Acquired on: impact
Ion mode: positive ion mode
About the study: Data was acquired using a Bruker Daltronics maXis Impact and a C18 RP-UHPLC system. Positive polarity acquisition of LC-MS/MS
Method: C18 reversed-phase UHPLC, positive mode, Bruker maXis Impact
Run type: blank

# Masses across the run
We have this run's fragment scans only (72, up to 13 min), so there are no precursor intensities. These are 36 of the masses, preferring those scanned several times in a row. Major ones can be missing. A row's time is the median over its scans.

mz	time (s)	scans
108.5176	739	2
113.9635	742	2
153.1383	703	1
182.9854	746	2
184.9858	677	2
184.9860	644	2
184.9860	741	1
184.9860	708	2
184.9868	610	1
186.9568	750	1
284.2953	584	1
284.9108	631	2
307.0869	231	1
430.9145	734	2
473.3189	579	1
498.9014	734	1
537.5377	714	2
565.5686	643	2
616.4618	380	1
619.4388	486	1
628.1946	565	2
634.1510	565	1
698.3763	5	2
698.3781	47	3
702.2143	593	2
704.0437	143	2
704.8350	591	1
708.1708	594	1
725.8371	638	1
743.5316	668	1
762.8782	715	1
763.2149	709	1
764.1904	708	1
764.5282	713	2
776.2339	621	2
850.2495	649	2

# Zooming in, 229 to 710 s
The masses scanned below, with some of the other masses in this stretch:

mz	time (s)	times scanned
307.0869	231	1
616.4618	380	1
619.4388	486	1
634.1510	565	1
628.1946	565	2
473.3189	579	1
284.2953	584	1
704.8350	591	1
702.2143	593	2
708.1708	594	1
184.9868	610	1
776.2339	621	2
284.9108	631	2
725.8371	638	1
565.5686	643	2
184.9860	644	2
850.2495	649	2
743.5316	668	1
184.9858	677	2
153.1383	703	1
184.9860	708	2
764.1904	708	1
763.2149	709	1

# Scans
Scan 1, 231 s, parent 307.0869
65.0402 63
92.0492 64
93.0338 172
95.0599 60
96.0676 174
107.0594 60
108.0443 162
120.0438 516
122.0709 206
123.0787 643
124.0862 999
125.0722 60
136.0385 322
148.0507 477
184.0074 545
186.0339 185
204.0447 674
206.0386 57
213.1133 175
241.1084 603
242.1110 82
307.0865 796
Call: Likely Cc1cc(C)nc(NS(=O)(=O)c2ccc(NC=O)cc2)n1 (C13H14N4O3S, [M+H]+). Likely class: Benzene and substituted derivatives.
Peaks: m/z 92.0492 C6H6N+ | m/z 93.0338 C6H5O+ | m/z 95.0599 C5H7N2+ | m/z 107.0594 C6H7N2+ (*c1nc(C)cc(C)n1) | m/z 108.0443 C6H6NO+ | m/z 120.0438 C7H6NO+ (*c1ccc(NC=O)cc1) | m/z 122.0709 C6H8N3+ (*Nc1nc(C)cc(C)n1) | m/z 124.0862 C6H10N3+ (*Nc1nc(C)cc(C)n1) | m/z 125.0722 C6H9N2O+ | m/z 136.0385 C7H6NO2+ | m/z 148.0507 C7H6N3O+ | m/z 184.0074 C7H6NO3S+ (*S(=O)(=O)c1ccc(NC=O)cc1) | m/z 186.0339 C6H8N3O2S+ (*S(=O)(=O)Nc1nc(C)cc(C)n1) | m/z 204.0447 C6H10N3O3S+ | m/z 206.0386 C9H8N3OS+ | m/z 213.1133 C12H13N4+ loss of CH2O3S | m/z 241.1084 C13H13N4O+ loss of H2O2S | m/z 307.0865 C13H15N4O3S+ precursor
Possible structures for C13H14N4O3S [M+H]+ (probability): 0.72 Cc1cc(C)nc(NS(=O)(=O)c2ccc(NC=O)cc2)n1 | 0.28 none of these

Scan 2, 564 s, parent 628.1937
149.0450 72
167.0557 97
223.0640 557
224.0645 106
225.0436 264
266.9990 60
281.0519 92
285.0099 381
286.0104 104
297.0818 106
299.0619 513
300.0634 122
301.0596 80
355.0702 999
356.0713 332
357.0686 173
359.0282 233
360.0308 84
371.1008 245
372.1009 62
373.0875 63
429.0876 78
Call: Likely siloxane background ion.

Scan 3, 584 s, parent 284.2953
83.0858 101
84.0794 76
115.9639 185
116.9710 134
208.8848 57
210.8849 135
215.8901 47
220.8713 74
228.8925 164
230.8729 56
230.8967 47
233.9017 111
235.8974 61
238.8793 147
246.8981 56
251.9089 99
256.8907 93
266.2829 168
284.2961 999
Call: Tentative composition C18H38NO+. A better scan would help confirm this.

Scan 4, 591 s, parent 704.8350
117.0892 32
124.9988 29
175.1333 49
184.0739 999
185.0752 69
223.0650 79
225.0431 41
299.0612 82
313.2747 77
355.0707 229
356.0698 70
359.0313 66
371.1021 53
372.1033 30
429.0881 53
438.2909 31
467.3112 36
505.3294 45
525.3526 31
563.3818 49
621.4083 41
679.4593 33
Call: Likely siloxane background ion. A better scan would help confirm this.

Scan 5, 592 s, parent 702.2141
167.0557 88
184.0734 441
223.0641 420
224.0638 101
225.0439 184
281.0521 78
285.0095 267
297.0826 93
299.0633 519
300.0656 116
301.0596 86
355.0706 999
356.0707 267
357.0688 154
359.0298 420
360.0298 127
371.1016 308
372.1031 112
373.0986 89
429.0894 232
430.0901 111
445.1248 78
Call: Likely siloxane background ion.

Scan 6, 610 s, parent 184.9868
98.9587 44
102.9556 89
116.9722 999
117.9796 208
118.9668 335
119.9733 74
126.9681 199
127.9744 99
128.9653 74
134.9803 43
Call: Likely inorganic or metal-containing ion.

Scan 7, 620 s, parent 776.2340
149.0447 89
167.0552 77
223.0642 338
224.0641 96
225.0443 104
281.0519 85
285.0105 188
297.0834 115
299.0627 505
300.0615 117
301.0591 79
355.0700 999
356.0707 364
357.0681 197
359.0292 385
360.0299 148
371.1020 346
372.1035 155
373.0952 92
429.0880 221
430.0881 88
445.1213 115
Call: Likely siloxane background ion.

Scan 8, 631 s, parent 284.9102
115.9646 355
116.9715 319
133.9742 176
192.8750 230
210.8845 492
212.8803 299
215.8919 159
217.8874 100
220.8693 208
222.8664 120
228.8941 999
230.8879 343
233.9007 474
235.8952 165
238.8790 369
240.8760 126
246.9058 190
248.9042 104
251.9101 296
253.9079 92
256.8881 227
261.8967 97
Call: Likely inorganic or metal-containing ion.

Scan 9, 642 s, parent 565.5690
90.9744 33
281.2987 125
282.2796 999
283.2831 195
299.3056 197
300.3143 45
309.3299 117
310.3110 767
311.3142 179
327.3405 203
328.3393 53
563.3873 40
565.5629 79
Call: Tentative composition C36H73N2O2+. This spectrum alone may not be enough to confirm it.
Peaks: m/z 282.2796 C18H36NO+ | m/z 299.3056 C18H39N2O+ | m/z 310.3110 C20H40NO+ | m/z 565.5629 C36H73N2O2+ precursor
Possible structures for C36H72N2O2 [M+H]+ (probability): 0.08 N-[2-(hexadecanoylamino)ethyl]octadecanamide, CCCCCCCCCCCCCCCCCC(=O)NCCNC(=O)CCCCCCCCCCCCCCC | 0.04 CCCCCCCCCCCCCCCC(=O)NCCN(CC)C(=O)CCCCCCCCCCCCCCC (in silico) | 0.88 none of these

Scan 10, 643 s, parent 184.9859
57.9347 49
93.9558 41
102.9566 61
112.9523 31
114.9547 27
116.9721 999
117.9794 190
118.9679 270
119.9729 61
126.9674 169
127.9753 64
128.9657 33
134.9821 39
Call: Likely inorganic or metal-containing ion.

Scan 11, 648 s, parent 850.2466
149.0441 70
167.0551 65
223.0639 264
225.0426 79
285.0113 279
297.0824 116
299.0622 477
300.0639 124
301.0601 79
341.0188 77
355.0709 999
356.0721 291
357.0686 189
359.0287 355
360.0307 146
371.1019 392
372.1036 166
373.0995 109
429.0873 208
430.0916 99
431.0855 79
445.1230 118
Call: Likely siloxane background ion.

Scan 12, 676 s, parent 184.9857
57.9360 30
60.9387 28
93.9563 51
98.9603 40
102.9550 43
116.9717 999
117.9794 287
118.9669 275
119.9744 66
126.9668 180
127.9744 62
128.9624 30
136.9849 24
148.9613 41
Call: Likely inorganic or metal-containing ion.

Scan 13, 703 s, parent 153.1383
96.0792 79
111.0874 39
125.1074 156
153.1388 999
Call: Composition C9H17N2+; not identified further. Likely class: Azepanes. A better scan would help confirm this.
Peaks: m/z 125.1074 C7H13N2+ loss of C2H4 | m/z 153.1388 C9H17N2+ precursor

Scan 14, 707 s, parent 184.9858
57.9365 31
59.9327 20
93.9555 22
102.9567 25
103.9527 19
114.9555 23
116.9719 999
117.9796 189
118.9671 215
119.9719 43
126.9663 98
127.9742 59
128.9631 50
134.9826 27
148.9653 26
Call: Likely inorganic or metal-containing ion.

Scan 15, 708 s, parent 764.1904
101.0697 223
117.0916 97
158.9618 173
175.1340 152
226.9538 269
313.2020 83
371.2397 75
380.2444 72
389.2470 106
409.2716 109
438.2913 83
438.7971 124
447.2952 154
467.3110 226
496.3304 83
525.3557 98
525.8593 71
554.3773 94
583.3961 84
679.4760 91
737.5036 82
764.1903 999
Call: No confident formula. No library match.

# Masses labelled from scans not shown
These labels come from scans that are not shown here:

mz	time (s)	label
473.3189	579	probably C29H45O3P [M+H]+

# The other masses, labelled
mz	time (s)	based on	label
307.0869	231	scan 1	likely Cc1cc(C)nc(NS(=O)(=O)c2ccc(NC=O)cc2)n1, C13H14N4O3S [M+H]+
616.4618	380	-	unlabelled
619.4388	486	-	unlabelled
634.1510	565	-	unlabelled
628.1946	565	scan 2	probably a siloxane background ion
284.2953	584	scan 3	tentatively C18H38NO+
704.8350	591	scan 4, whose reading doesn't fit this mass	unlabelled
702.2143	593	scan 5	probably a siloxane background ion
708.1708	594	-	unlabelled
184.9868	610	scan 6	probably an inorganic or metal-containing ion
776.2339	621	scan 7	probably a siloxane background ion
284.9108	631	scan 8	probably an inorganic or metal-containing ion
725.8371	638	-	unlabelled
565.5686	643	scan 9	tentatively C36H73N2O2+
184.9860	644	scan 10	probably an inorganic or metal-containing ion
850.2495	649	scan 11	probably a siloxane background ion
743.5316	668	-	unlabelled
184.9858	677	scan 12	probably an inorganic or metal-containing ion
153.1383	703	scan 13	probably C9H17N2+
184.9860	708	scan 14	probably an inorganic or metal-containing ion
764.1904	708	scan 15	unlabelled
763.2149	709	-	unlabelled